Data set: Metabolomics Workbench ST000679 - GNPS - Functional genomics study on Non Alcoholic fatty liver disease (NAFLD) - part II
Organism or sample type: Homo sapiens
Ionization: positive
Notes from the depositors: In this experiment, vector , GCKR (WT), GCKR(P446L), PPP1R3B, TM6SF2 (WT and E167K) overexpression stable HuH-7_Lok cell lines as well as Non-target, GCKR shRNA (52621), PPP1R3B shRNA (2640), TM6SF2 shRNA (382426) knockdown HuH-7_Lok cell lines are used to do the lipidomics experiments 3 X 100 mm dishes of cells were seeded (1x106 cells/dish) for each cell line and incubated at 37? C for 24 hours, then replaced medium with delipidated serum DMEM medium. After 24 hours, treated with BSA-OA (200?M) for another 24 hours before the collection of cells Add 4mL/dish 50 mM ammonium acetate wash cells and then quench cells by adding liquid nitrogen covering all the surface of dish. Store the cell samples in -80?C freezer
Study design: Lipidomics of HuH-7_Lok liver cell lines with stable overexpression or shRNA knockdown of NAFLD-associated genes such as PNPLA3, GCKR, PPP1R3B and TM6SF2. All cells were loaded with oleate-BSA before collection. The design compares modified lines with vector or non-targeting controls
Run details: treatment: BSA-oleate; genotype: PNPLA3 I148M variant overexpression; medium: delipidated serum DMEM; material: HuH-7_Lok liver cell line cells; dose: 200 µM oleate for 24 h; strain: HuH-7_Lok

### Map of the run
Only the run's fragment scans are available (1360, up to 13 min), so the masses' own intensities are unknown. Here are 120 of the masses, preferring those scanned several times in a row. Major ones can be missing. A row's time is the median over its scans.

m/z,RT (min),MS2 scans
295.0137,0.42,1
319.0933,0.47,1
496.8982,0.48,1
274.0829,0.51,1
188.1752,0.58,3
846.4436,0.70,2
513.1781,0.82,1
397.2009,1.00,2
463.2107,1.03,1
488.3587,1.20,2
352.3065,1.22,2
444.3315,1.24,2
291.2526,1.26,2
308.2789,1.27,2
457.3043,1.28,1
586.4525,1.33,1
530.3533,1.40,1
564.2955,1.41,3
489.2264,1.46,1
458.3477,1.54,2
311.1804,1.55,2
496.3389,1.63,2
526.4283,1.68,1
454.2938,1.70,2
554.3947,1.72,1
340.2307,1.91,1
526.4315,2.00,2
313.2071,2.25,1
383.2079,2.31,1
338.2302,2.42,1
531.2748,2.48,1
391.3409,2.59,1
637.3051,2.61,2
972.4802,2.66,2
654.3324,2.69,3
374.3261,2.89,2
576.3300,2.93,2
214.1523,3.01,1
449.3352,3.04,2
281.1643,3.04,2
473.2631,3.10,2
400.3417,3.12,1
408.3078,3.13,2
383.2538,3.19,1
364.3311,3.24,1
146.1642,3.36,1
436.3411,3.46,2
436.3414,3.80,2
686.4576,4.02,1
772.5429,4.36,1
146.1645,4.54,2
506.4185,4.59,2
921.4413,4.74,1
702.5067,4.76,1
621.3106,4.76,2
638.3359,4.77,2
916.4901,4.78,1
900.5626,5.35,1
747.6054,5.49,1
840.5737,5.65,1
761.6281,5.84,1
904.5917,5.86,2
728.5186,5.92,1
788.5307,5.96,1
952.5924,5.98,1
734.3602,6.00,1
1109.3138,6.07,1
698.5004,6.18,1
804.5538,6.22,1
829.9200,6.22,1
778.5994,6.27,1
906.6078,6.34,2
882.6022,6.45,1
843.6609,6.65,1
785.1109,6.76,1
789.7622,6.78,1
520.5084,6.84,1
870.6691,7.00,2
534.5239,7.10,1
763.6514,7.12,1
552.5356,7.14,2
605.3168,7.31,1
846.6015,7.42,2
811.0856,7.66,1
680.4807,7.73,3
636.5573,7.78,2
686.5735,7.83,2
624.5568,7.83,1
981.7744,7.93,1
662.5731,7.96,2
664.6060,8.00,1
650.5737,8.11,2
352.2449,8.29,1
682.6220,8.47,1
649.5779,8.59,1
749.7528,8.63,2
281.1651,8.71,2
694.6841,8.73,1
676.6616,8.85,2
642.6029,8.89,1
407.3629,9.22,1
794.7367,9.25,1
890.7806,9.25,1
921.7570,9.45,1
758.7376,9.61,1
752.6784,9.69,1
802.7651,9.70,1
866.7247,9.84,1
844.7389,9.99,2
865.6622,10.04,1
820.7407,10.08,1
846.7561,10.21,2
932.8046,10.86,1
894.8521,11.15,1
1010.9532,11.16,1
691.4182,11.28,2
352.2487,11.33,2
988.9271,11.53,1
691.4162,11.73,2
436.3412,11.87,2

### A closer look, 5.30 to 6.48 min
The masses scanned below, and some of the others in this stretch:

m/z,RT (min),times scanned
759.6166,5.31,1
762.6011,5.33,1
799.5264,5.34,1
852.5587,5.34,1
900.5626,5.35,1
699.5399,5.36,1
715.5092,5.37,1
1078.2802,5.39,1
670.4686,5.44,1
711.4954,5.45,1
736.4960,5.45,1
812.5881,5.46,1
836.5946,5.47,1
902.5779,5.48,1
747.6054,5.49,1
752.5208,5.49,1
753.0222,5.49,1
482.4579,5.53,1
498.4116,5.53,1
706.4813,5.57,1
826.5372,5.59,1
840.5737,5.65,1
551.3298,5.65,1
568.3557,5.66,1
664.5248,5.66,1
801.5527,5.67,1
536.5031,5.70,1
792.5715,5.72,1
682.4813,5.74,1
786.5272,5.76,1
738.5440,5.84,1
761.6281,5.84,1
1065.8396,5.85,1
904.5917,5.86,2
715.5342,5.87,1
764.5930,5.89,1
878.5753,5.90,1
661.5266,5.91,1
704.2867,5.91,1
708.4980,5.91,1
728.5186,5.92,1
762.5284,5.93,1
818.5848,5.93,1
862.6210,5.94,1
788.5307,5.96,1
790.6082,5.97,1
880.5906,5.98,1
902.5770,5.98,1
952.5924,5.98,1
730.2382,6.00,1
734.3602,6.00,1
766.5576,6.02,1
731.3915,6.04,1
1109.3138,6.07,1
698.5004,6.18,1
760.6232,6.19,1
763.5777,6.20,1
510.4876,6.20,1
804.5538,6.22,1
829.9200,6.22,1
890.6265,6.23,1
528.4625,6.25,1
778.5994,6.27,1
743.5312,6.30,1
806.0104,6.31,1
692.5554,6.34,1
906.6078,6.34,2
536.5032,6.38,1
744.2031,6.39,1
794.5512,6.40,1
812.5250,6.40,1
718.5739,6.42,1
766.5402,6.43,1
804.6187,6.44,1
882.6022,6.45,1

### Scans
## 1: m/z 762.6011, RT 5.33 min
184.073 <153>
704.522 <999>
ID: Ion C42H85NO8P+, likely [M+H]+ of C42H84NO8P; structure open. Class: Glycerophospholipids.
Assigned peaks: 704.522 = C38H75NO8P+ loss of C4H10; 184.073 = C5H15NO4P+

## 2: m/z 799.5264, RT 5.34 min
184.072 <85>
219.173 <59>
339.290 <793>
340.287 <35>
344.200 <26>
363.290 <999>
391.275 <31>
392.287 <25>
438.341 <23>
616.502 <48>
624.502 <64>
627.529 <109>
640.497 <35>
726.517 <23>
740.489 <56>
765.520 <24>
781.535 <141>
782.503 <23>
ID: Tentatively the lipid PA 44:9 (C47H75O8P, [M+H]+).
Assigned peaks: 363.290 = C23H39O3+; 339.290 = C21H39O3+; 219.173 = C15H23O+

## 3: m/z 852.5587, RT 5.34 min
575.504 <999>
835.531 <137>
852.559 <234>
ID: Ion C43H83NO13P+, likely [M+NH4]+ of C43H79O13P; structure open. Class: Glycerophospholipids.
Assigned peaks: 852.559 = precursor; 835.531 = C43H80O13P+ loss of NH3; 575.504 = C37H67O4+

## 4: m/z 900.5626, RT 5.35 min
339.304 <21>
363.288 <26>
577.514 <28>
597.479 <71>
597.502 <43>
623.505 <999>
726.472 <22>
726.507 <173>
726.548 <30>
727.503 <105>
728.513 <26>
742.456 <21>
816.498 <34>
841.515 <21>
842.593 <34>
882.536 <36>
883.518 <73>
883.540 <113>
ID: Fragments are those of a phosphatidylinositol. Mass fits PI 38:6, C47H79O13P, as [M+NH4]+.
Assigned peaks: 726.507 = C40H73NO8P+; 623.505 = C41H67O4+; 597.502 = C36H70O4P+

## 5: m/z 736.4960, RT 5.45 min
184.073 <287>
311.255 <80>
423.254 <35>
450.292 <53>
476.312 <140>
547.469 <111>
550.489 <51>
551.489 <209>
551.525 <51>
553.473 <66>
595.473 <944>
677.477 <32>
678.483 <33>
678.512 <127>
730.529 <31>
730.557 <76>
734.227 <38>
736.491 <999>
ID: Ion formula C41H71NO8P+; adduct and structure open. Class: Glycerophospholipids.
Assigned peaks: 736.491 = precursor; 595.473 = C39H63O4+; 553.473 = C34H66O3P+; 547.469 = C35H63O4+; 476.312 = C24H47NO6P+; 184.073 = C5H15NO4P+

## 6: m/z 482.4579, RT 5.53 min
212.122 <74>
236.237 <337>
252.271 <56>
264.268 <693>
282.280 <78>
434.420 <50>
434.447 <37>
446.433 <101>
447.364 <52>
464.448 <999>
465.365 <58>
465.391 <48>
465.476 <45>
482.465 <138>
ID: Fragments are those of a ceramide. Mass fits Cer 30:1;O2, C30H59NO3, as [M+H]+.
Assigned peaks: 464.448 = C30H58NO2+ loss of H2O; 446.433 = C30H56NO+ loss of 2 H2O; 282.280 = C18H36NO+; 264.268 = C18H34N+; 236.237 = C16H30N+

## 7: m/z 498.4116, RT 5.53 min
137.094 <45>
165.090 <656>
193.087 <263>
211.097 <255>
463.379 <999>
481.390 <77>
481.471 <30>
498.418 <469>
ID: Ion C29H56NO5+, likely [M+NH4]+ of C29H52O5; structure open.
Assigned peaks: 498.418 = precursor; 481.390 = C29H53O5+ loss of NH3; 463.379 = C29H51O4+ loss of H2O + NH3; 211.097 = C11H15O4+; 165.090 = C10H13O2+

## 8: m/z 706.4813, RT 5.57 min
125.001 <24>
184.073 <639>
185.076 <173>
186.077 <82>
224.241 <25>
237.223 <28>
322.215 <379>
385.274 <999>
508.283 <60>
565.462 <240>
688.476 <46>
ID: Ion formula C40H69NO7P+; adduct and structure open. Class: Glycerophospholipids.
Assigned peaks: 565.462 = C38H61O3+; 508.283 = C27H43NO6P+; 385.274 = C25H37O3+; 184.073 = C5H15NO4P+

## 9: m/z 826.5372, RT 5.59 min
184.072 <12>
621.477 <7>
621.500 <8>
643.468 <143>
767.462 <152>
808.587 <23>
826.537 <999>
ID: Ion C46H78NNaO8P+, likely [M+Na]+ of C46H78NO8P; structure open. Class: Glycerophospholipids.
Assigned peaks: 826.537 = precursor; 767.462 = C43H69NaO8P+ loss of C3H9N

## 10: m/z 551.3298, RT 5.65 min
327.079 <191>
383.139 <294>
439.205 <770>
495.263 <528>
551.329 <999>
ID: [M+H]+ of C34H47O4P; best candidate, uncertain: bis(2,4-ditert-butylphenyl) phenyl phosphate, CC(C)(C)c1ccc(OP(=O)(Oc2ccccc2)Oc2ccc(C(C)(C)C)cc2C(C)(C)C)c(C(C)(C)C)c1. Class: Organic phosphoric acids and derivatives.
Chance of each structure for C34H47O4P [M+H]+: bis(2,4-ditert-butylphenyl) phenyl phosphate, CC(C)(C)c1ccc(OP(=O)(Oc2ccccc2)Oc2ccc(C(C)(C)C)cc2C(C)(C)C)c(C(C)(C)C)c1, p=0.55; not listed, p=0.45
Assigned peaks: 551.329 = precursor; 495.263 = C30H40O4P+ loss of C4H8; 439.205 = C26H32O4P+; 383.139 = C22H24O4P+; 327.079 = C18H16O4P+

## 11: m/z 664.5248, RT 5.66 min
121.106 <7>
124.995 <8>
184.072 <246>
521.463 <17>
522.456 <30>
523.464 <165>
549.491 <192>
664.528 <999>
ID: Level 3: PC O-28:0 | C36H74NO7P | [M+H]+.
Assigned peaks: 664.528 = precursor; 549.491 = C35H65O4+; 184.072 = C5H15NO4P+

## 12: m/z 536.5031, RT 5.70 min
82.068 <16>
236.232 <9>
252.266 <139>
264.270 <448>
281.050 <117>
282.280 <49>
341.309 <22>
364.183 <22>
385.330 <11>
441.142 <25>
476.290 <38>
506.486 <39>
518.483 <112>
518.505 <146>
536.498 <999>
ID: Fragments are those of a ceramide. Mass fits Cer 18:1;O2/16:1, C34H65NO3, as [M+H]+.
Assigned peaks: 536.498 = precursor; 282.280 = C18H36NO+; 264.270 = C18H34N+

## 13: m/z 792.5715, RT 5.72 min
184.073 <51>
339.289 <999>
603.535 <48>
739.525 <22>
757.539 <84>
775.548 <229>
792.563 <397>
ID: Ion C42H83NO10P+, likely [M+NH4]+ of C42H79O10P; structure open. Class: Glycerophospholipids.
Assigned peaks: 775.548 = C42H80O10P+ loss of NH3; 757.539 = C42H78O9P+ loss of H2O + NH3; 603.535 = C39H71O4+; 339.289 = C21H39O3+; 184.073 = C5H15NO4P+

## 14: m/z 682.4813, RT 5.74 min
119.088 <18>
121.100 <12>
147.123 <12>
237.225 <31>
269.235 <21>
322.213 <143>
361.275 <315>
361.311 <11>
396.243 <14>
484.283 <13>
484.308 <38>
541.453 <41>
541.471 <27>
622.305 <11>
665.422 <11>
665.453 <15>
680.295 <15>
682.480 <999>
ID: Ion C38H69NO7P+, likely [M+H]+ of C38H68NO7P; structure open. Class: Glycerophospholipids.
Assigned peaks: 682.480 = precursor; 665.453 = C38H66O7P+ loss of NH3; 541.471 = C33H66O3P+; 484.283 = C25H43NO6P+; 322.213 = C15H33NO4P+

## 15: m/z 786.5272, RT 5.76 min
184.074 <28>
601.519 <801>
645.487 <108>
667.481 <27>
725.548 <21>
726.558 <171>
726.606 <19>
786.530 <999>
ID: PS 36:3, C42H76NO10P, [M+H]+; phosphatidylserine by its class-specific fragments. Only the total of carbons and double bonds is known.
Assigned peaks: 786.530 = precursor; 601.519 = C39H69O4+

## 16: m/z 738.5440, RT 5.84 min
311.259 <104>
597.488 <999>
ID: Tentatively the lipid HexCer 34:1;O3 (C40H77NO9, [M+Na]+). This ion alone may not settle the call.
Assigned peaks: 311.259 = C19H35O3+

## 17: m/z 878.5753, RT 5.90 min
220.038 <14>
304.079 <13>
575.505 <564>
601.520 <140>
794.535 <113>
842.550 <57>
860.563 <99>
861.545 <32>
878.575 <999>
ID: Tentatively CCCCCC=CCC=CCCCCCCCC(=O)OC(COC(=O)CCCCCCCCCCCCCCC)COP(=O)(O)OCCNCC1(O)OCC(O)C(O)C1O or a related isomer (C45H84NO13P, [M+H]+). Class: Glycerophospholipids.
Chance of each structure for C45H84NO13P [M+H]+: CCCCCC=CCC=CCCCCCCCC(=O)OC(COC(=O)CCCCCCCCCCCCCCC)COP(=O)(O)OCCNCC1(O)OCC(O)C(O)C1O, p=0.41; CCCCCC=CCC=CCCCCCCCC(=O)OC(COC(=O)CCCCCCCCCCCCCCC)COP(=O)(O)OCCNC1OC(CO)C(O)C(O)C1O, p=0.03; not listed, p=0.56
Assigned peaks: 878.575 = precursor; 861.545 = C45H82O13P+ loss of NH3; 860.563 = C45H83NO12P+ loss of H2O; 842.550 = C45H81NO11P+ loss of 2 H2O; 794.535 = C44H77NO9P+; 601.520 = C39H69O4+; 575.505 = C37H67O4+

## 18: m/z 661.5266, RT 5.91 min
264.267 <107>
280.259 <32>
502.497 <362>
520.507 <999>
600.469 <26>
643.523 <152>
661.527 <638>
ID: Probably PE-Cer 34:1;O2, C36H73N2O6P, as [M+H]+.
Assigned peaks: 661.527 = precursor; 520.507 = C34H66NO2+; 502.497 = C34H64NO+; 264.267 = C18H34N+

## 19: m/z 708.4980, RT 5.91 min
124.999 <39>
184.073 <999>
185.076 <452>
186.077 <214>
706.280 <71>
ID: [M+H]+ of PC O-32:6, C40H70NO7P (rule-based lipid annotation).
Assigned peaks: 184.073 = C5H15NO4P+

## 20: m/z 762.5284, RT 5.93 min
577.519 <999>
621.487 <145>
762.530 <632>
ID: Ion C40H77NO10P+, likely [M+H]+ of C40H76NO10P; structure open. Class: Glycerophospholipids.
Assigned peaks: 762.530 = precursor; 577.519 = C37H69O4+

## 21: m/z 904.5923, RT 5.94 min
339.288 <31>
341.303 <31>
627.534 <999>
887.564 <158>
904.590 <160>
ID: Ion C47H87NO13P+, likely [M+NH4]+ of C47H83O13P; structure open. Class: Glycerophospholipids.
Assigned peaks: 904.590 = precursor; 887.564 = C47H84O13P+ loss of NH3; 627.534 = C41H71O4+

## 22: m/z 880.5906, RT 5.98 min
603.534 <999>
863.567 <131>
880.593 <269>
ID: Level 3: PI 36:2 | C45H83O13P | [M+NH4]+.
Assigned peaks: 880.593 = precursor; 863.567 = C45H84O13P+ loss of NH3; 603.534 = C39H71O4+

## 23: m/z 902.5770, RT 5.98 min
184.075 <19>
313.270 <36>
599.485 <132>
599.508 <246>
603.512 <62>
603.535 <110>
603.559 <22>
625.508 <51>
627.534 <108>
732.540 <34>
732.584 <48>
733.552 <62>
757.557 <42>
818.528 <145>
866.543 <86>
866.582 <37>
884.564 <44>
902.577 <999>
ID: Ion formula C45H86NNaO13P+; adduct and structure open. This ion alone may not settle the call.
Assigned peaks: 902.577 = precursor; 884.564 = C45H84NNaO12P+ loss of H2O; 184.075 = C12H10NO+

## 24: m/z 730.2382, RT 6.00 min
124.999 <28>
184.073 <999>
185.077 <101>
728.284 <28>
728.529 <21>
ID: Tentative formulas, best first: C26H45NNaO21+, score 0.53. Top candidate: [M+Na]+ of C26H45NO21.

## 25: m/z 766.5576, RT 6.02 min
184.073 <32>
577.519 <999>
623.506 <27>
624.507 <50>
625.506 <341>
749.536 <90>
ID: PG 34:1, C40H77O10P, [M+NH4]+; phosphatidylglycerol (or its isomer BMP) by its class-specific fragments.
Assigned peaks: 749.536 = C40H78O10P+ loss of NH3; 625.506 = C37H69O7+; 577.519 = C37H69O4+

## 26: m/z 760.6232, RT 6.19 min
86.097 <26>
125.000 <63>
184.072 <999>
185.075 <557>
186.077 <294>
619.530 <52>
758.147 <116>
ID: Level 3: PC O-35:1 | C43H86NO7P | [M+H]+. Sum composition; the individual chains are not resolved.
Assigned peaks: 184.072 = C5H15NO4P+; 125.000 = C2H6O4P+

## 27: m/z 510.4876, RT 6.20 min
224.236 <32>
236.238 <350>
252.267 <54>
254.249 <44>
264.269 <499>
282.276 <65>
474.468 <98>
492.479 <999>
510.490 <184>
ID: Cer 32:1;O2, C32H63NO3, [M+H]+; ceramide by its class-specific fragments.
Assigned peaks: 510.490 = precursor; 492.479 = C32H62NO2+ loss of H2O; 474.468 = C32H60NO+ loss of 2 H2O; 264.269 = C18H34N+; 254.249 = C16H32NO+; 252.267 = C17H34N+; 236.238 = C16H30N+

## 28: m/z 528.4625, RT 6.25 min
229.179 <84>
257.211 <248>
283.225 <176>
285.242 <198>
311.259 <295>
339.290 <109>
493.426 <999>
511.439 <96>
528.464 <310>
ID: DG 28:1, C31H58O5, [M+NH4]+; diacylglycerol by its class-specific fragments.
Assigned peaks: 528.464 = precursor; 493.426 = C31H57O4+ loss of H2O + NH3; 339.290 = C21H39O3+; 311.259 = C19H35O3+; 285.242 = C17H33O3+; 283.225 = C17H31O3+; 257.211 = C15H29O3+; 229.179 = C13H25O3+

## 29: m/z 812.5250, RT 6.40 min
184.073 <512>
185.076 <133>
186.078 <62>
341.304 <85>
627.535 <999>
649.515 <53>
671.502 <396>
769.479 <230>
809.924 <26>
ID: Level 4: C47H75NO8P+.
Assigned peaks: 769.479 = C45H70O8P+ loss of C2H5N; 671.502 = C45H67O4+; 649.515 = C43H69O4+; 627.535 = C41H71O4+; 341.304 = C21H41O3+; 184.073 = C5H15NO4P+

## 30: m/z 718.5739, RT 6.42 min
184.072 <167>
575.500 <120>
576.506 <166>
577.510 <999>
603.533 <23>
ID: Tentative formulas, best first: C40H81NO7P+, score 0.87. Top candidate: [M+H]+ of C40H80NO7P. Assuming C40H81NO7P+: assigned product ions: 575.500 C37H67O4+, 184.072 C5H15NO4P+.

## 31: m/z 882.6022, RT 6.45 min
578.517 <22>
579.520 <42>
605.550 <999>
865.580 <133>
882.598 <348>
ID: Level 3: PI 36:1 | C45H85O13P | [M+NH4]+.
Assigned peaks: 882.598 = precursor; 865.580 = C45H86O13P+ loss of NH3; 605.550 = C39H73O4+

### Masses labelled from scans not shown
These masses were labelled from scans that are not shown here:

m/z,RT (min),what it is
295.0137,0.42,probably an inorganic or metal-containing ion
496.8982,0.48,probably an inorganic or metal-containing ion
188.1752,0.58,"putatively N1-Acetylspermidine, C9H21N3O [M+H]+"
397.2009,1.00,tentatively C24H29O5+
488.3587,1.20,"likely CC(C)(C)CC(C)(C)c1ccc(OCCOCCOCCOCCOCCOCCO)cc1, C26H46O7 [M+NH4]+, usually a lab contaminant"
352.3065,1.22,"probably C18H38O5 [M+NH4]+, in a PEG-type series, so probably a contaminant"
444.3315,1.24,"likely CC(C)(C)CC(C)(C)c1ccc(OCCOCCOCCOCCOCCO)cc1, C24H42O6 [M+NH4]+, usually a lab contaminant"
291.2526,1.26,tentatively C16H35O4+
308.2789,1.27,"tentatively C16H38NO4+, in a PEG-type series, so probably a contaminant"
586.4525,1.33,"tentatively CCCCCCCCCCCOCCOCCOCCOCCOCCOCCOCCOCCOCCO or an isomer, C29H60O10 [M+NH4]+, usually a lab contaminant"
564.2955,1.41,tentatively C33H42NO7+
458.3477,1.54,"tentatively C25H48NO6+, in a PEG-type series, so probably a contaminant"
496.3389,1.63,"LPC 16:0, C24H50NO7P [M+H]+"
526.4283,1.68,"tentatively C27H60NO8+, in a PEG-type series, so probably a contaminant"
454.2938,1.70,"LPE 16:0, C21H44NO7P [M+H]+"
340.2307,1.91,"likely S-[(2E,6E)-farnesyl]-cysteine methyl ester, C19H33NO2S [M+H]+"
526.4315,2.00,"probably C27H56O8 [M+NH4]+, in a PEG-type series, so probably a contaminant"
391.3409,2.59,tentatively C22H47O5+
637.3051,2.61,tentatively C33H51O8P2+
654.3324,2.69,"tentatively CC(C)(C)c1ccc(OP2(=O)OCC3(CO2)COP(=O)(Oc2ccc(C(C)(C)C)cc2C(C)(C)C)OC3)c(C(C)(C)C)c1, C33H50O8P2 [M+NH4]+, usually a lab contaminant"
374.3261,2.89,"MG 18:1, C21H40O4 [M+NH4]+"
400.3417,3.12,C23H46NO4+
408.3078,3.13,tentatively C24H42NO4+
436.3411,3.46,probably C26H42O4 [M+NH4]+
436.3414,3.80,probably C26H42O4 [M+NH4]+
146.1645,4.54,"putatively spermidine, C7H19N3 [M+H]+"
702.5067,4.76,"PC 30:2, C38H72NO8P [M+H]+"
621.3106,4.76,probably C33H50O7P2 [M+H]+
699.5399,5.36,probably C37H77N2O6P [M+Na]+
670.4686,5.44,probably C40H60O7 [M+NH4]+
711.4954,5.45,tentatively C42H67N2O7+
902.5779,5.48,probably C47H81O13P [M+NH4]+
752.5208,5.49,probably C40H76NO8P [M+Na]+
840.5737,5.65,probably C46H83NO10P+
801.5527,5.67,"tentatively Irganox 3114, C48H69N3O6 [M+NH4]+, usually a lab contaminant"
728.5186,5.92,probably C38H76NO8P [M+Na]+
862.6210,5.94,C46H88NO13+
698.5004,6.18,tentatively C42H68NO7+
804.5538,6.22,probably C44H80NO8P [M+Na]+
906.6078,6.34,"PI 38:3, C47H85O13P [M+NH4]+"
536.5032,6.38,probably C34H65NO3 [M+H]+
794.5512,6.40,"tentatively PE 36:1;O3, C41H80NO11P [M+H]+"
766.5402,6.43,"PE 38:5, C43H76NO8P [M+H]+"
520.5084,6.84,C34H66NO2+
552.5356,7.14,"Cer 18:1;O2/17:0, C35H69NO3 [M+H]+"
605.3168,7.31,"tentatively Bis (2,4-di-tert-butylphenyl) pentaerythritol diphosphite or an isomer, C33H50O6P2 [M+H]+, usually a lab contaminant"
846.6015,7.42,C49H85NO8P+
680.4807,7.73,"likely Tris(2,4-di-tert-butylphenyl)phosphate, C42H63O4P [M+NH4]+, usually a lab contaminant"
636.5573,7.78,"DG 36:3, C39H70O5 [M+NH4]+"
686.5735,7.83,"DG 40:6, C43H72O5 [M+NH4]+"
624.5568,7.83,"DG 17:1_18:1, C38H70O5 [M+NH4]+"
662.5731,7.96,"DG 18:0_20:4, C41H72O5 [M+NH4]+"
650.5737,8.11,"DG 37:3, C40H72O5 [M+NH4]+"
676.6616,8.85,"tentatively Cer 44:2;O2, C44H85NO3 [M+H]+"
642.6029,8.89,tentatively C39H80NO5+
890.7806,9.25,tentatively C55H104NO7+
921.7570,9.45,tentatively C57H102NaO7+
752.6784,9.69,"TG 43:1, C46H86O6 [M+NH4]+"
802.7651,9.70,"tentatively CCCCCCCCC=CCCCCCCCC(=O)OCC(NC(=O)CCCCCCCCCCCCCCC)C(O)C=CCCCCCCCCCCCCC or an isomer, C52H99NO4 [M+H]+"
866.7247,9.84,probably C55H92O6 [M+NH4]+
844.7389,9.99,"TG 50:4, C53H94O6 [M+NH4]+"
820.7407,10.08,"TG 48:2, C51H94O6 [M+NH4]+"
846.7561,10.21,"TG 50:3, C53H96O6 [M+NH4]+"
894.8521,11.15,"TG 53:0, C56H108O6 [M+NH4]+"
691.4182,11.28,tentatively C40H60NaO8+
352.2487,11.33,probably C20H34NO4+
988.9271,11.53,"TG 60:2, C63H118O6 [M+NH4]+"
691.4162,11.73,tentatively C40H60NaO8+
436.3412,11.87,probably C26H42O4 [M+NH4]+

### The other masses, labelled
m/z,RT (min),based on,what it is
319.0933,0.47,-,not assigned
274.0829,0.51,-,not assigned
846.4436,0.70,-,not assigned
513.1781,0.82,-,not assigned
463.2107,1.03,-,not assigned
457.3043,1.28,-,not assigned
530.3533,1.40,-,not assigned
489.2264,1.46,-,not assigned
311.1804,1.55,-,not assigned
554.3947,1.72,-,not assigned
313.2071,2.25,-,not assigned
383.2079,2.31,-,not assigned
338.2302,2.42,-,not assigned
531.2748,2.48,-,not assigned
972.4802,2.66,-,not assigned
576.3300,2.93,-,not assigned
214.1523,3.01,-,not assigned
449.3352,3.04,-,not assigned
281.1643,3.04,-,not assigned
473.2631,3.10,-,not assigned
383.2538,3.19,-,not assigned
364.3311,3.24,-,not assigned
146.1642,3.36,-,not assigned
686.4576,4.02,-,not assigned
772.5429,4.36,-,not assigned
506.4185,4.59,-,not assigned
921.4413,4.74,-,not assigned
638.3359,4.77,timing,probably [M+NH4]+ of the molecule that gives 621.3106 (C33H50O7P2)
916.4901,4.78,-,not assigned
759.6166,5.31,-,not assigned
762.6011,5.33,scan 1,probably C42H84NO8P [M+H]+
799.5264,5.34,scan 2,"tentatively PA 44:9, C47H75O8P [M+H]+"
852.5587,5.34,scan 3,probably C43H79O13P [M+NH4]+
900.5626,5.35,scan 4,"PI 38:6, C47H79O13P [M+NH4]+"
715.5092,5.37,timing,probably [M+K]+ of the molecule that gives 699.5399 (C37H77N2O6P)
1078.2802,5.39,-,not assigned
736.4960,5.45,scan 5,C41H71NO8P+
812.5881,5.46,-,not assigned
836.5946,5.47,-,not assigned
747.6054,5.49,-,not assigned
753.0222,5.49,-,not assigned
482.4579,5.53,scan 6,"Cer 30:1;O2, C30H59NO3 [M+H]+"
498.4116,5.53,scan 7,probably C29H52O5 [M+NH4]+
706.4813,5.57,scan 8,C40H69NO7P+
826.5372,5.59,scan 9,probably C46H78NO8P [M+Na]+
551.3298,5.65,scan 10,"tentatively bis(2,4-ditert-butylphenyl) phenyl phosphate, C34H47O4P [M+H]+, usually a lab contaminant"
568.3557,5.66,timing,"probably [M+NH4]+ of the molecule that gives 551.3298 (tentatively bis(2,4-ditert-butylphenyl) phenyl phosphate), usually a lab contaminant"
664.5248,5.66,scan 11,"PC O-28:0, C36H74NO7P [M+H]+"
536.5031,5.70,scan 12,"Cer 18:1;O2/16:1, C34H65NO3 [M+H]+"
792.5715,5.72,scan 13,probably C42H79O10P [M+NH4]+
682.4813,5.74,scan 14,probably C38H68NO7P [M+H]+
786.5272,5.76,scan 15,"PS 36:3, C42H76NO10P [M+H]+"
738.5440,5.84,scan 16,"tentatively HexCer 34:1;O3, C40H77NO9 [M+Na]+"
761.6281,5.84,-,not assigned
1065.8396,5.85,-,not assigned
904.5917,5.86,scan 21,probably C47H83O13P [M+NH4]+
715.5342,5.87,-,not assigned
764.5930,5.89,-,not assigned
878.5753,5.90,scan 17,"tentatively CCCCCC=CCC=CCCCCCCCC(=O)OC(COC(=O)CCCCCCCCCCCCCCC)COP(=O)(O)OCCNCC1(O)OCC(O)C(O)C1O or an isomer, C45H84NO13P [M+H]+"
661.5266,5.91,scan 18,"likely PE-Cer 34:1;O2, C36H73N2O6P [M+H]+"
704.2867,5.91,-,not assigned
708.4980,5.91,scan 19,"PC O-32:6, C40H70NO7P [M+H]+"
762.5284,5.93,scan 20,probably C40H76NO10P [M+H]+
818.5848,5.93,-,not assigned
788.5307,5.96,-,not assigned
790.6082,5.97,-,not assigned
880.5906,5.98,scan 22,"PI 36:2, C45H83O13P [M+NH4]+"
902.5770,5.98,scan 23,probably C45H86NNaO13P+
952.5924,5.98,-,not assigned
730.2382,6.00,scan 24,not assigned
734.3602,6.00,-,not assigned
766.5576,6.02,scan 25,"PG 34:1 or its isomer BMP, C40H77O10P [M+NH4]+"
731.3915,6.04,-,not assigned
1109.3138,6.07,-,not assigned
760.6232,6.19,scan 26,"PC O-35:1, C43H86NO7P [M+H]+"
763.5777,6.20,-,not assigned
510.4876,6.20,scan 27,"Cer 32:1;O2, C32H63NO3 [M+H]+"
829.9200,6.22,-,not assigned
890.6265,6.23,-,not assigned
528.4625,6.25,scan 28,"DG 28:1, C31H58O5 [M+NH4]+"
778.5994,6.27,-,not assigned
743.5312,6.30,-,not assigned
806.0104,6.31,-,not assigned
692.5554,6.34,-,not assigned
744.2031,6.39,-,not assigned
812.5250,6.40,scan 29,C47H75NO8P+
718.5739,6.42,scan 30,not assigned
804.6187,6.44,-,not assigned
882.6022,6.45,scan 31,"PI 36:1, C45H85O13P [M+NH4]+"
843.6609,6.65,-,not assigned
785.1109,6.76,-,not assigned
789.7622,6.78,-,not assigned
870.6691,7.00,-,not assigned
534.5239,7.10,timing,probably [M+H-H2O]+ of the molecule that gives 552.5356 (Cer 18:1;O2/17:0)
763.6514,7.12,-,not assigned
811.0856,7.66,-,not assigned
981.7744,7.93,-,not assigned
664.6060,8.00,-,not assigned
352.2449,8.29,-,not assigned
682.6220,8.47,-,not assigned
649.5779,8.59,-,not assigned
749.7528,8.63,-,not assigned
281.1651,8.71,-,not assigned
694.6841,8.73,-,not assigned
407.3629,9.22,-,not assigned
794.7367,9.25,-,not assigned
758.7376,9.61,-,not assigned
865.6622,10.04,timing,probably [M+K]+ of the molecule that gives 844.7389 (TG 50:4)
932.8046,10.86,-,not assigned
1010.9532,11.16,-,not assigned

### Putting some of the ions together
- At 4.76 min, 2 masses probably come from one molecule, C33H50O7P2: 621.3106 [M+H]+ and 638.3359 [M+NH4]+.
- At 5.36 min, 2 masses probably come from one molecule, C37H77N2O6P: 699.5399 [M+Na]+ and 715.5092 [M+K]+.
- At 5.65 min, 2 masses probably come from one molecule, tentatively bis(2,4-ditert-butylphenyl) phenyl phosphate (C34H47O4P), usually a lab contaminant: 551.3298 [M+H]+ and 568.3557 [M+NH4]+.
- At 7.14 min, 2 masses probably come from one molecule, Cer 18:1;O2/17:0 (C35H69NO3): 552.5356 [M+H]+ and 534.5239 [M+H-H2O]+.
- At 9.99 min, 2 masses probably come from one molecule, TG 50:4 (C53H94O6): 844.7389 [M+NH4]+ and 865.6622 [M+K]+.